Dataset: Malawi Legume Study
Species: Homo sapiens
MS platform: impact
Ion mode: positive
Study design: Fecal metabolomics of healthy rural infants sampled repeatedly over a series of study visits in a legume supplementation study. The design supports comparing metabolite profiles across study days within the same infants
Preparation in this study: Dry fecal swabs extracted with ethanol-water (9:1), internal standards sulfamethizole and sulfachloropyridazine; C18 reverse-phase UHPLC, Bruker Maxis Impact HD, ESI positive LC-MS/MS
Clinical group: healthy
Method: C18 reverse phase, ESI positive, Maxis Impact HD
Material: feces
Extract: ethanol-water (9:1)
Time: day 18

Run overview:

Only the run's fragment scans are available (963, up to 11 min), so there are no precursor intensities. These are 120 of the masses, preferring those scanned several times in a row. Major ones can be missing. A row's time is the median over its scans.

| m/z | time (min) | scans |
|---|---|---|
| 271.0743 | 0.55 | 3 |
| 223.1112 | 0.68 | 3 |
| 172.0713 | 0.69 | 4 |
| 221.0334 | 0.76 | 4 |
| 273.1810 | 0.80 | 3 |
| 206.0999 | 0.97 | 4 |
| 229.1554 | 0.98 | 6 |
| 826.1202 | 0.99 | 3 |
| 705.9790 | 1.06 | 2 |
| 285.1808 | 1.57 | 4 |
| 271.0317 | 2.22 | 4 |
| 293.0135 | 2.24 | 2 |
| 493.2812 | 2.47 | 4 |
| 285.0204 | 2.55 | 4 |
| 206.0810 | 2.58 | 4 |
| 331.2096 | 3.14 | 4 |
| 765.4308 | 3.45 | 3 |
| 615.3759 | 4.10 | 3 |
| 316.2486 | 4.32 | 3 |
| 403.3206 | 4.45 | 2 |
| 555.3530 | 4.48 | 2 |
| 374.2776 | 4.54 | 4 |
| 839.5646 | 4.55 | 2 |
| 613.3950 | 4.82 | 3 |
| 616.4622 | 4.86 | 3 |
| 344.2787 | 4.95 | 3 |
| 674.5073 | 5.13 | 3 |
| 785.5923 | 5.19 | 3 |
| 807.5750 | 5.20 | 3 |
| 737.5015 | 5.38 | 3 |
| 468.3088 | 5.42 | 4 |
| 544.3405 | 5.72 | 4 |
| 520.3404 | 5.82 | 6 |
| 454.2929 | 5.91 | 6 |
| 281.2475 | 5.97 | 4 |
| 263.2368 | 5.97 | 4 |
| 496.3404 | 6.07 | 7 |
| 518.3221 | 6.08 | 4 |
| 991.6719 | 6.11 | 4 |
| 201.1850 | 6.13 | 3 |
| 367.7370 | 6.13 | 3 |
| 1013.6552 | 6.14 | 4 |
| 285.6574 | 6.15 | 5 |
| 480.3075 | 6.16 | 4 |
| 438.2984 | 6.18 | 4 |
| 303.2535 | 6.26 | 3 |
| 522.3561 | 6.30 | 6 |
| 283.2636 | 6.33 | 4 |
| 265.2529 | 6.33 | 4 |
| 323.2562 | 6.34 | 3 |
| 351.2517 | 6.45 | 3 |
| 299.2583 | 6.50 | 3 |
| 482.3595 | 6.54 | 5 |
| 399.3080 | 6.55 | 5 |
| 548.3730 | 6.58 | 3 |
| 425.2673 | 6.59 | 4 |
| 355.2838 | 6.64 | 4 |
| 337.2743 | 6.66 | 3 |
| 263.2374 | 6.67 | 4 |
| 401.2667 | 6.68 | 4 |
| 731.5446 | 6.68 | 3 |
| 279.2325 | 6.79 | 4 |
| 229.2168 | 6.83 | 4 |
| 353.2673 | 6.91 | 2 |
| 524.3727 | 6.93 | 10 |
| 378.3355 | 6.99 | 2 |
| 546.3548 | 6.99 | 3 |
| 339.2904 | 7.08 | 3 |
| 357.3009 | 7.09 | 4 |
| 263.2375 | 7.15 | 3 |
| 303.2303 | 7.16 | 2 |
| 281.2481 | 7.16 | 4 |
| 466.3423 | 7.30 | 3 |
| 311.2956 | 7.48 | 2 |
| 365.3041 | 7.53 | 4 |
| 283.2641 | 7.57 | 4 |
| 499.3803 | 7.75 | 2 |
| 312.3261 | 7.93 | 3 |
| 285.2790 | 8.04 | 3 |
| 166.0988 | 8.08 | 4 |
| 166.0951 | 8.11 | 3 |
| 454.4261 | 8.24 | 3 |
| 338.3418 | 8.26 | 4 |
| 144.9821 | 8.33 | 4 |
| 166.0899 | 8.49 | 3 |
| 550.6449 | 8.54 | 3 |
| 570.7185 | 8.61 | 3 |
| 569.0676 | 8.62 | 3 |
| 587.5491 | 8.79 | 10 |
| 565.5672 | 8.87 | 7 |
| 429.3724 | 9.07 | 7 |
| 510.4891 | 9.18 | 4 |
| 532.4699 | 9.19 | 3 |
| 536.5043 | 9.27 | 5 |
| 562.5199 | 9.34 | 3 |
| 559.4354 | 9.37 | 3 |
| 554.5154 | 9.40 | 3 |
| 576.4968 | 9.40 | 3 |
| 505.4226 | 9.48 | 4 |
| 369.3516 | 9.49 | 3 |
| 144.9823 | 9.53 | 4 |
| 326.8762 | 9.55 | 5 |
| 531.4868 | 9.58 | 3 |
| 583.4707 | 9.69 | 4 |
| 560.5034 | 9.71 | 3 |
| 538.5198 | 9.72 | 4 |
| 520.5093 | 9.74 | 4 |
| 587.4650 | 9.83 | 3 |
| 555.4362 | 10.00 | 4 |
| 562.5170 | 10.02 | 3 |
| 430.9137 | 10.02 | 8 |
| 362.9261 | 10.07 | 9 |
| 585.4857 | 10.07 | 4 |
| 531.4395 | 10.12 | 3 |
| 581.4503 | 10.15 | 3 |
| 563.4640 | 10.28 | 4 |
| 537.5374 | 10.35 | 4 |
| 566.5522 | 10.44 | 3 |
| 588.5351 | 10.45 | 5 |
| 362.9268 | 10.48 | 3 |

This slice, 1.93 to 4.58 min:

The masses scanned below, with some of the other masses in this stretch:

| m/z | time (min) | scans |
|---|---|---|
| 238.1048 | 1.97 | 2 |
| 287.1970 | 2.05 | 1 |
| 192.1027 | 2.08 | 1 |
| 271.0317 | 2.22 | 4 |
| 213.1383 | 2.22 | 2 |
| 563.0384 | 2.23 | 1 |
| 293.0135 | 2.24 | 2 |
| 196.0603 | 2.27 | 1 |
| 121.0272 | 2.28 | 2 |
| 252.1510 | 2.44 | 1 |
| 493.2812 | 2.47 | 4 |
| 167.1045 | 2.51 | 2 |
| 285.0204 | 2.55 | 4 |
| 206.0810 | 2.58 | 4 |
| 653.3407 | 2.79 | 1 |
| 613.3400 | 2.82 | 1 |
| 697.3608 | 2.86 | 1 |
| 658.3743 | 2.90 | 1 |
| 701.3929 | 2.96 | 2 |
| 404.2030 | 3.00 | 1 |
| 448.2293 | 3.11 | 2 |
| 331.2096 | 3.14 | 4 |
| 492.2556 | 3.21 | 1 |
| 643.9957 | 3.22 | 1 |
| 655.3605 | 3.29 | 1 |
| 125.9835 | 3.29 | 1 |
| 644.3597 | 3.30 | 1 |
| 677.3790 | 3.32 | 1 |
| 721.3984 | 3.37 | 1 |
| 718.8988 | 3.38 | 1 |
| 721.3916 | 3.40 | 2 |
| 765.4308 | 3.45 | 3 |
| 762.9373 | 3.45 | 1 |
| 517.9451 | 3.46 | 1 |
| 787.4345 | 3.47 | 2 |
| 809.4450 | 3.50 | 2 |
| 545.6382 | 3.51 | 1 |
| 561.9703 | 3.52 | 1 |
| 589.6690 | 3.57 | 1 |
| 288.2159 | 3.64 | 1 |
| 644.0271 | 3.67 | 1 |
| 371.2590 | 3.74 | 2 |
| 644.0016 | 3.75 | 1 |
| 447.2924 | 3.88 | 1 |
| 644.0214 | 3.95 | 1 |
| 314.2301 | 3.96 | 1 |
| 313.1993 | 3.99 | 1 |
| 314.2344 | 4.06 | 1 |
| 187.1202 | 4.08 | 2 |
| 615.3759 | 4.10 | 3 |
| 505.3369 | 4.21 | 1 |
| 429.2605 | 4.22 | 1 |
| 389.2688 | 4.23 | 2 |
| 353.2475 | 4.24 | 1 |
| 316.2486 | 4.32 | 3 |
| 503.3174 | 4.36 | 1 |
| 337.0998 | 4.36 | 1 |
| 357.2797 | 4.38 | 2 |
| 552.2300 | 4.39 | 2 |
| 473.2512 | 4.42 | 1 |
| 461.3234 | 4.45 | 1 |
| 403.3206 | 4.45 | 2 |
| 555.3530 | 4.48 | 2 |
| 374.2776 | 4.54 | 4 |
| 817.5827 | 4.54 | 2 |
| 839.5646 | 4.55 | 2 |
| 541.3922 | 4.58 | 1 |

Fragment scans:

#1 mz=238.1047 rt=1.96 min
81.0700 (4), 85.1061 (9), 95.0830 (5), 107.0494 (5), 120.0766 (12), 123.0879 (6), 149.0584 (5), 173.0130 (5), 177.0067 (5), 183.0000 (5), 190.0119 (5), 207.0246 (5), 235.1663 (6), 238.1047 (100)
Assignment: Fragments with one fitting formula: 81.0700 C6H9+. No confident formula. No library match.

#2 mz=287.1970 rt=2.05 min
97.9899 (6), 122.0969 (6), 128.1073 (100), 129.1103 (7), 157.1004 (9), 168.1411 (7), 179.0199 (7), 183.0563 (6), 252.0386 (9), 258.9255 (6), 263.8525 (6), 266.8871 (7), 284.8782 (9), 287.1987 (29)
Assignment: Tentative composition C14H27N2O4+. (p = 0.52).
Peak formulas, by exact mass: 122.0969 C8H12N+ (C6H15NO4 lost) | 128.1073 C7H14NO+ (C7H13NO3 lost) | 157.1004 C12H13+ | 287.1987 C14H27N2O4+ precursor

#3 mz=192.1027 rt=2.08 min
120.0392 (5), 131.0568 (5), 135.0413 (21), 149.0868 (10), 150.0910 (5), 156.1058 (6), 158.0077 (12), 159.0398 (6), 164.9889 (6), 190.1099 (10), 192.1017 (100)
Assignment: The ion is C11H14NO2+. A better scan would help confirm this.

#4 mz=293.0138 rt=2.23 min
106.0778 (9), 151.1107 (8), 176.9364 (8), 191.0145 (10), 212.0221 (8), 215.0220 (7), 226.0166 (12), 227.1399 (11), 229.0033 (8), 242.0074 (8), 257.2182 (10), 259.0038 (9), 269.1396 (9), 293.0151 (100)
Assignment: Tentative composition C9H10N4NaO2S2+. A better scan would help confirm this.

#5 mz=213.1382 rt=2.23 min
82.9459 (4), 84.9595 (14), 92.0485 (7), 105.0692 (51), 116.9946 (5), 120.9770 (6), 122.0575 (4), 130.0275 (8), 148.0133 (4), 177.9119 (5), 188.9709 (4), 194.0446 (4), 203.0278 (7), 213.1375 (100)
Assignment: C14H17N2+; most likely C14H16N2 as [M+H]+. No structure assigned. (p = 0.72).
Structure candidates for C14H17N2 [M]+, most likely first: 4-methyl-1-[(2-methylphenyl)methyl]pyridin-1-ium-2-amine, Cc1cc[n+](Cc2ccccc2C)c(N)c1 0.13 | 3-methyl-1-[(3-methylphenyl)methyl]pyridin-1-ium-2-amine, Cc1cccc(C[n+]2cccc(C)c2N)c1 0.12 | 4-methyl-1-[(3-methylphenyl)methyl]pyridin-1-ium-2-amine, Cc1cccc(C[n+]2ccc(C)cc2N)c1 0.12 | other 0.63
Peak formulas, by exact mass: 92.0485 C6H6N+ (C8H11N lost) | 105.0692 C8H9+ (C6H8N2 lost) | 213.1375 C14H17N2+ precursor

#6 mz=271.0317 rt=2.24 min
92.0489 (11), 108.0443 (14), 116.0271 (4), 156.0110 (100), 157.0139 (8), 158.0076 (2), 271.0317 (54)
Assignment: sulfamethizole, C9H10N4O2S2, [M+H]+, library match (level 2). SMILES Cc1nnc(NS(=O)(=O)c2ccc(N)cc2)s1.
Peak formulas, by exact mass: 92.0489 C6H6N+ (C3H5N3O2S2 lost) | 108.0443 C6H6NO+ (C3H5N3OS2 lost) | 116.0271 C3H6N3S+ (C6H5NO2S lost) | 156.0110 C6H6NO2S+ (C3H5N3S lost) | 271.0317 C9H11N4O2S2+ precursor

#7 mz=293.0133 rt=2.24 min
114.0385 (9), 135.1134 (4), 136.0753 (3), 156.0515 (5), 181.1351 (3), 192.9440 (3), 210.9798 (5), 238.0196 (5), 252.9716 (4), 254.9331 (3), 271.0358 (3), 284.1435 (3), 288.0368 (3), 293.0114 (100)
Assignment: Appears at about the same time as scan 6, and together they fit one molecule, C9H10N4O2S2, as [M+H]+ there and [M+Na]+ here. That would make the ion C9H10N4NaO2S2+.

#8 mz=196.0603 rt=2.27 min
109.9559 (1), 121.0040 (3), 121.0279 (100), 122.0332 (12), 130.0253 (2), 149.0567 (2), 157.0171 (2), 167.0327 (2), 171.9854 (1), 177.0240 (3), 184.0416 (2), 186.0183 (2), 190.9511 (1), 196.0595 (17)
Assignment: The ion is C9H10NO4+. A better scan would help confirm this. (p = 0.98).
Peak formulas, by exact mass: 121.0279 C7H5O2+ (C2H5NO2 lost) | 196.0595 C9H10NO4+ precursor

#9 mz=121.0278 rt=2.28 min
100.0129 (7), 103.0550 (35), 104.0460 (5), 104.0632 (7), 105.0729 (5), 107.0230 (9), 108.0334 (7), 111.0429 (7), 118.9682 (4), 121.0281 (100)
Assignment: Tentative composition C7H5O2+. May be an in-source fragment.

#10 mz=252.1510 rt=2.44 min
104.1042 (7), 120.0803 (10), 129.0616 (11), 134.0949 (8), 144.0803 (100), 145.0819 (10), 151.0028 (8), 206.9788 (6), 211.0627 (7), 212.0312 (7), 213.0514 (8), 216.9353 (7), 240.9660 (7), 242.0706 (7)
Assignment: Tentative composition C16H18N3+. A better scan would help confirm this. (p = 0.87).
Peak formulas, by exact mass: 120.0803 C8H10N+ (C8H8N2 lost) | 144.0803 C10H10N+ (C6H8N2 lost)

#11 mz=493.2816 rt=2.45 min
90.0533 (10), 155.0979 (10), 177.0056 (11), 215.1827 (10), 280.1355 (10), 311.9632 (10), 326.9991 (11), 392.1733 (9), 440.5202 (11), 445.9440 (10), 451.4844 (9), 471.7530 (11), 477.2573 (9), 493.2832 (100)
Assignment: The ion is C28H37N4O4+. A better scan would help confirm this.

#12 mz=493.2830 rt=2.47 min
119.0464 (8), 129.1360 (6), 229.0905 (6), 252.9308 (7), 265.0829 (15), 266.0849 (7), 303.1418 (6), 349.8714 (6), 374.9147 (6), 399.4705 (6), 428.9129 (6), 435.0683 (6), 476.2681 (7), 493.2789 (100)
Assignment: The ion is C28H37N4O4+. A better scan would help confirm this.

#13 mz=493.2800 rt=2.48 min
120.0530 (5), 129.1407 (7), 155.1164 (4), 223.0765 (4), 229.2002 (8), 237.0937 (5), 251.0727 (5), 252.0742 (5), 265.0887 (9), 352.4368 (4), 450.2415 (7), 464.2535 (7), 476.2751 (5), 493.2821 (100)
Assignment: The ion is C28H37N4O4+. A better scan would help confirm this.

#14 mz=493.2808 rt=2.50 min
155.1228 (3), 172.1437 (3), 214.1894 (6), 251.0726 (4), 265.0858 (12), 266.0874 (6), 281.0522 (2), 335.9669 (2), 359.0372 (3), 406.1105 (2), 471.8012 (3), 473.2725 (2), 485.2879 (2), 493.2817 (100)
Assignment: The ion is C28H37N4O4+. A better scan would help confirm this.

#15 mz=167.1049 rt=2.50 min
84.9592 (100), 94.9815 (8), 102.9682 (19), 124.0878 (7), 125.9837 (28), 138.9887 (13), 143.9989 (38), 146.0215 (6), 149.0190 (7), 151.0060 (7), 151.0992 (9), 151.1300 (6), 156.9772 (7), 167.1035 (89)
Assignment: Reads as inorganic or metal-containing ion. A better scan would help confirm this. (p = 0.68)

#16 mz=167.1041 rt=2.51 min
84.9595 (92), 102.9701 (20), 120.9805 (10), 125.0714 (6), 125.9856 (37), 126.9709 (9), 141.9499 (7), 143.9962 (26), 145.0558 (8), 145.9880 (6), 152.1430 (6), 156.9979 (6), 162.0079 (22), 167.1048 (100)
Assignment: Reads as inorganic or metal-containing ion. A better scan would help confirm this. (p = 0.74)

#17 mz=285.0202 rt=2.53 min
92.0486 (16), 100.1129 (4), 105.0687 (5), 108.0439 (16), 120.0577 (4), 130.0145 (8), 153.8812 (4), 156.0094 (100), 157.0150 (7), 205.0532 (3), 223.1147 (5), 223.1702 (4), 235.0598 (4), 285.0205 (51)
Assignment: [M+H]+ of C10H9ClN4O2S, probably Sulfachloropyridazine, Nc1ccc(S(=O)(=O)Nc2ccc(Cl)nn2)cc1. (p = 0.87).
Structure candidates for C10H9ClN4O2S [M+H]+, most likely first: Sulfachloropyridazine, Nc1ccc(S(=O)(=O)Nc2ccc(Cl)nn2)cc1 0.87 | Sulfaclozine, Nc1ccc(S(=O)(=O)Nc2cncc(Cl)n2)cc1 0.04 | other 0.09
Peak formulas, by exact mass: 92.0486 C6H6N+ (C4H4ClN3O2S lost) | 105.0687 C8H9+ (C2HClN4O2S lost) | 108.0439 C6H6NO+ (C4H4ClN3OS lost) | 156.0094 C4H4N4OS+• | 285.0205 C10H10ClN4O2S+ precursor

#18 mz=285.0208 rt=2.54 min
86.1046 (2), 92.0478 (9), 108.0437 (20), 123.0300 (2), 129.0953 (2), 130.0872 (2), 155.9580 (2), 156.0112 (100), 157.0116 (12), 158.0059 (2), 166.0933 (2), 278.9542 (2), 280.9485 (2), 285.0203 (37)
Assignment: Tentatively Sulfachloropyridazine, Nc1ccc(S(=O)(=O)Nc2ccc(Cl)nn2)cc1 (C10H9ClN4O2S, [M+H]+). A better scan would help confirm this. (p = 0.54).
Structure candidates for C10H9ClN4O2S [M+H]+, most likely first: Sulfachloropyridazine, Nc1ccc(S(=O)(=O)Nc2ccc(Cl)nn2)cc1 0.54 | Sulfaclozine, Nc1ccc(S(=O)(=O)Nc2cncc(Cl)n2)cc1 0.33 | sulfachlorpyrazine, Nc1ccc(S(=O)(=O)Nc2cnc(Cl)cn2)cc1 0.03 | other 0.10
Peak formulas, by exact mass: 108.0437 C6H6NO+ (C4H4ClN3OS lost) | 156.0112 C6H6NO2S+ (C4H4ClN3 lost) | 285.0203 C10H10ClN4O2S+ precursor

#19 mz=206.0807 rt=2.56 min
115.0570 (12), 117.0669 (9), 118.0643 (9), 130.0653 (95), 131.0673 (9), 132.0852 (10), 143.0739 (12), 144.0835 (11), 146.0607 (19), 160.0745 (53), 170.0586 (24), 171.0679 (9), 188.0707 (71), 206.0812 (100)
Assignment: [M+H]+ of C11H11NO3, probably Indolelactic acid, O=C(O)C(O)Cc1c[nH]c2ccccc12. (p = 0.87).
Structure candidates for C11H11NO3 [M+H]+, most likely first: Indolelactic acid, O=C(O)C(O)Cc1c[nH]c2ccccc12 0.87 | other 0.13
Peak formulas, by exact mass: 118.0643 C8H8N+ (C3H4O3 lost) | 130.0653 C9H8N+ indolylmethyl (quinolinium) | 146.0607 C9H8NO+ (C2H4O2 lost) | 160.0745 C10H10NO+ (CH2O2 lost) | 188.0707 C11H10NO2+ (H2O lost) | 206.0812 C11H12NO3+ precursor

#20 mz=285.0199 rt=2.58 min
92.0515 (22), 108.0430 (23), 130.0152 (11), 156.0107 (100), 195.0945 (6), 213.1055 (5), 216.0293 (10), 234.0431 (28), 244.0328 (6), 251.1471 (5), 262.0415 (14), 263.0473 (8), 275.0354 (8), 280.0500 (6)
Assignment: Tentatively Sulfachloropyridazine, Nc1ccc(S(=O)(=O)Nc2ccc(Cl)nn2)cc1 (C10H9ClN4O2S, [M+H]+). (p = 0.58).
Structure candidates for C10H9ClN4O2S [M+H]+, most likely first: Sulfachloropyridazine, Nc1ccc(S(=O)(=O)Nc2ccc(Cl)nn2)cc1 0.58 | Sulfaclozine, Nc1ccc(S(=O)(=O)Nc2cncc(Cl)n2)cc1 0.30 | sulfachlorpyrazine, Nc1ccc(S(=O)(=O)Nc2cnc(Cl)cn2)cc1 0.03 | other 0.09
Peak formulas, by exact mass: 108.0430 C4H4N4+• | 156.0107 C6H6NO2S+ (C4H4ClN3 lost)

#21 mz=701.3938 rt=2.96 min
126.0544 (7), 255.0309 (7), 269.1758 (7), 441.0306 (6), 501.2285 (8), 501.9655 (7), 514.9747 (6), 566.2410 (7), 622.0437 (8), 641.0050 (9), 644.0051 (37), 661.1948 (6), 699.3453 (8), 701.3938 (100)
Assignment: Tentative composition C30H62NaO16+. This ion alone may not settle the call.

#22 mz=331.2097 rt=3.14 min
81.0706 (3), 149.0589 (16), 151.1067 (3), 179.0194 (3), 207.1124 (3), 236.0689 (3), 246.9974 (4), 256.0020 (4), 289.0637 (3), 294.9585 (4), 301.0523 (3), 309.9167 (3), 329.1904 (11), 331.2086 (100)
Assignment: Fragments with one fitting formula: 151.1067 C5H15N2O3+, 81.0706 C6H9+. No confident formula. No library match.

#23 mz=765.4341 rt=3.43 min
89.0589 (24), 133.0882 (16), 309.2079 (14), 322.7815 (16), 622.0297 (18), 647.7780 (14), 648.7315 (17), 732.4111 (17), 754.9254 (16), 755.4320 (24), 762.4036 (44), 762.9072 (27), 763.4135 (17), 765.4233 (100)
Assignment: Fragments with one fitting formula: 89.0589 C4H9O2+. Possible markers: 89.0589 (polyethylene glycol unit). No confident formula. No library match.

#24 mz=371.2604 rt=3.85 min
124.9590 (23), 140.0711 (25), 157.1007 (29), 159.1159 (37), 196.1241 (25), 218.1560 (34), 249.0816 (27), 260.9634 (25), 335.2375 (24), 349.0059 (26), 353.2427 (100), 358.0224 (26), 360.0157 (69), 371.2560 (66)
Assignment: The ion is C24H35O3+. A better scan would help confirm this. Much of the strong signal is not assigned to this ion.

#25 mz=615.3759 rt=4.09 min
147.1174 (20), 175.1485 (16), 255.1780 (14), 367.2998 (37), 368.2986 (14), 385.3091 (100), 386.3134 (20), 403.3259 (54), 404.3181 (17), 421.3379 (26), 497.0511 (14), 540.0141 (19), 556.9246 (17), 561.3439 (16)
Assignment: The ion is C32H55O11+. A better scan would help confirm this.

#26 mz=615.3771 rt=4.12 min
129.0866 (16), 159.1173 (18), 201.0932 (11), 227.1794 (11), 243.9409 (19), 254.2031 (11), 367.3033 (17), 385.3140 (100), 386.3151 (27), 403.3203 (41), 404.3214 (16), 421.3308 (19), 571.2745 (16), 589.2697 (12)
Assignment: Tentative composition C32H55O11+.

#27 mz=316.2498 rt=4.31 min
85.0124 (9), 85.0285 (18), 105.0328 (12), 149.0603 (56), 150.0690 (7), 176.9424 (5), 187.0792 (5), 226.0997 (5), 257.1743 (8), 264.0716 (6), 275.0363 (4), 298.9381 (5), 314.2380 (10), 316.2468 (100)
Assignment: The ion is C17H34NO4+. (p = 0.97). Likely class: Fatty Acyls. A better scan would help confirm this.
Peak formulas, by exact mass: 85.0285 C4H5O2+ | 105.0328 C7H5O+ | 149.0603 C9H9O2+ | 257.1743 C14H25O4+ (C3H9N lost) | 316.2468 C17H34NO4+ precursor

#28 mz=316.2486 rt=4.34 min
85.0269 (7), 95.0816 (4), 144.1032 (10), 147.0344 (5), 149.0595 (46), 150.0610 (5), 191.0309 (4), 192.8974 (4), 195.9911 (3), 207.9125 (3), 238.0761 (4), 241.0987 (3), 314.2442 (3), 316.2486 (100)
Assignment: Tentative composition C17H34NO4+. (p = 0.79).
Peak formulas, by exact mass: 149.0595 C9H9O2+

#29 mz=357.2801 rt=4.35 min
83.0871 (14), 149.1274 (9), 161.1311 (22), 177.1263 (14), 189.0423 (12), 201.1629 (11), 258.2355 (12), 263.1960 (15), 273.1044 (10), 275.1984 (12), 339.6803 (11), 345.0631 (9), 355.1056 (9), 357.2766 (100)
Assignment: Tentative composition C24H37O2+.

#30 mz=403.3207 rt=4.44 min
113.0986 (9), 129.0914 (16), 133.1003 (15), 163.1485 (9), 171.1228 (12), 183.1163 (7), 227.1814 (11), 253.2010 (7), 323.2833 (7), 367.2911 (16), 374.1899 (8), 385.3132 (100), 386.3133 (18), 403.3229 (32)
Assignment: The ion is C26H43O3+. A better scan would help confirm this.

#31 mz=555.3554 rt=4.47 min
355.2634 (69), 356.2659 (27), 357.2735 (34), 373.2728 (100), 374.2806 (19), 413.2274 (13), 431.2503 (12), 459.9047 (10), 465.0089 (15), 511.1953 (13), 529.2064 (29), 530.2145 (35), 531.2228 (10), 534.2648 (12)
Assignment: Tentative composition C30H51O9+. A better scan would help confirm this. Much of the strong signal is not assigned to this ion.

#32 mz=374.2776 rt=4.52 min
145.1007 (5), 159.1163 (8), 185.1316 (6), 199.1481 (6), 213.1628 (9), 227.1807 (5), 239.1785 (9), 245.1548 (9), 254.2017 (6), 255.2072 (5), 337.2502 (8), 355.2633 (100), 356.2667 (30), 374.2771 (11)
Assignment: Fragments with one fitting formula: 159.1163 C12H15+, 145.1007 C11H13+. No confident formula. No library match.

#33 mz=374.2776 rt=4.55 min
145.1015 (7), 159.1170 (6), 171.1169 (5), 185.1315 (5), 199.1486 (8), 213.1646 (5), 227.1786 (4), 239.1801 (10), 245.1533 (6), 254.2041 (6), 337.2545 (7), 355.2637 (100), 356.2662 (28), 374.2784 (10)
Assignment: Fragments with one fitting formula: 171.1169 C13H15+, 159.1170 C12H15+, 145.1015 C11H13+. No confident formula. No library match.

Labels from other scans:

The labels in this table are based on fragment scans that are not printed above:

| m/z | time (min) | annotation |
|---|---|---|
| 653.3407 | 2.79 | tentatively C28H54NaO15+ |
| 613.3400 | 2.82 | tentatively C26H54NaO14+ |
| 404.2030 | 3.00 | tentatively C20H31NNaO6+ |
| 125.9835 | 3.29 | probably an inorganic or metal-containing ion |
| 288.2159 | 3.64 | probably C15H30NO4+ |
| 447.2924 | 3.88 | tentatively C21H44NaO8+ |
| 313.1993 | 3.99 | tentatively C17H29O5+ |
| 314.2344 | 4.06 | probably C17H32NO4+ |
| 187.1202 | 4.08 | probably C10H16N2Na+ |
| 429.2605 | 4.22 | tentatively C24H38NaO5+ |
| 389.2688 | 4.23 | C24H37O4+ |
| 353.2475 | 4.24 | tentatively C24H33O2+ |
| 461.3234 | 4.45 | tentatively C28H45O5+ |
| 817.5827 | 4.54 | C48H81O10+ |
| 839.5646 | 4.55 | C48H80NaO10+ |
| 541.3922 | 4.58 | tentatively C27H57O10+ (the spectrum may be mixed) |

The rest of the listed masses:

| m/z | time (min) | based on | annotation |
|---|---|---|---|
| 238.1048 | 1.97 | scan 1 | unassigned |
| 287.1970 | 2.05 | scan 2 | tentatively C14H27N2O4+ |
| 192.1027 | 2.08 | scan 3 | probably C11H14NO2+ |
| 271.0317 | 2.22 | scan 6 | putatively sulfamethizole, C9H10N4O2S2 [M+H]+, often an added standard |
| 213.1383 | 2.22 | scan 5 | probably C14H16N2 [M+H]+ |
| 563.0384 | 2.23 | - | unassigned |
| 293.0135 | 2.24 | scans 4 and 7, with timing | probably [M+Na]+ of the molecule that gives 271.0317 (putatively sulfamethizole), often an added standard |
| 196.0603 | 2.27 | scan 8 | probably C9H10NO4+ |
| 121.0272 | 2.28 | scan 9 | tentatively C7H5O2+ |
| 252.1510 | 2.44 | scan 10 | tentatively C16H18N3+ |
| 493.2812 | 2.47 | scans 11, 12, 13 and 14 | probably C28H37N4O4+ |
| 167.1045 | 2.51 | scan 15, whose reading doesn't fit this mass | unassigned |
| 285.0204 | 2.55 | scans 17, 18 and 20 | likely Sulfachloropyridazine, C10H9ClN4O2S [M+H]+, often an added standard |
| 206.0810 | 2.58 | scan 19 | likely Indolelactic acid, C11H11NO3 [M+H]+ |
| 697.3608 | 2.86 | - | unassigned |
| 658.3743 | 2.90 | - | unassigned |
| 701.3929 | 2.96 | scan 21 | tentatively C30H62NaO16+ |
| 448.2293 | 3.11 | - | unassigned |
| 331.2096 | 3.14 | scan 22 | unassigned |
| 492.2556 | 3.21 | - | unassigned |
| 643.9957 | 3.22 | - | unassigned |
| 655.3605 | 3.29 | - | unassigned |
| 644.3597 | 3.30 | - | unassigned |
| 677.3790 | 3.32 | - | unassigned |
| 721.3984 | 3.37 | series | probably a PEG-type polymer or detergent, in a series 44.026 Da apart in neutral mass |
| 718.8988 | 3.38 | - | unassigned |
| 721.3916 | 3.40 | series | probably a PEG-type polymer or detergent, in a series 44.026 Da apart in neutral mass |
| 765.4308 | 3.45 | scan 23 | unassigned |
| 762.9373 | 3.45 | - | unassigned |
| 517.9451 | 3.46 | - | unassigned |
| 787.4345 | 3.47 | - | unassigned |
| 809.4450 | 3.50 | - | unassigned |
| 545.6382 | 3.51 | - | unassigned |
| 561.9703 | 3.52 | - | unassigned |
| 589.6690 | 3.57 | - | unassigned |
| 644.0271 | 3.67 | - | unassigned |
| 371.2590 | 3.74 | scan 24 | probably C24H35O3+ (the spectrum may be mixed) |
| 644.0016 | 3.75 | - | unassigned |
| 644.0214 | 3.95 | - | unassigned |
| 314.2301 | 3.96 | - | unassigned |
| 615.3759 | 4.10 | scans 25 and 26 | probably C32H55O11+ |
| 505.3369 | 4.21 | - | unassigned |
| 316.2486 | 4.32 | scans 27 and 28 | probably C17H34NO4+ |
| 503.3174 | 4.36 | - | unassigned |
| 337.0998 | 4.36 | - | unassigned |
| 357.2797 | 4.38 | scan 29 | tentatively C24H37O2+ |
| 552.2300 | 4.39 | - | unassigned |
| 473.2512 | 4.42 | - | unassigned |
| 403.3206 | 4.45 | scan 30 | probably C26H43O3+ |
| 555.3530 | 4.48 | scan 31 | tentatively C30H51O9+ (the spectrum may be mixed) |
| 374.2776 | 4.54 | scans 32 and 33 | unassigned |

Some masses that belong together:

- At 2.22 min, 2 masses probably come from one molecule, putatively sulfamethizole (C9H10N4O2S2), often an added standard: 271.0317 [M+H]+ and 293.0135 [M+Na]+.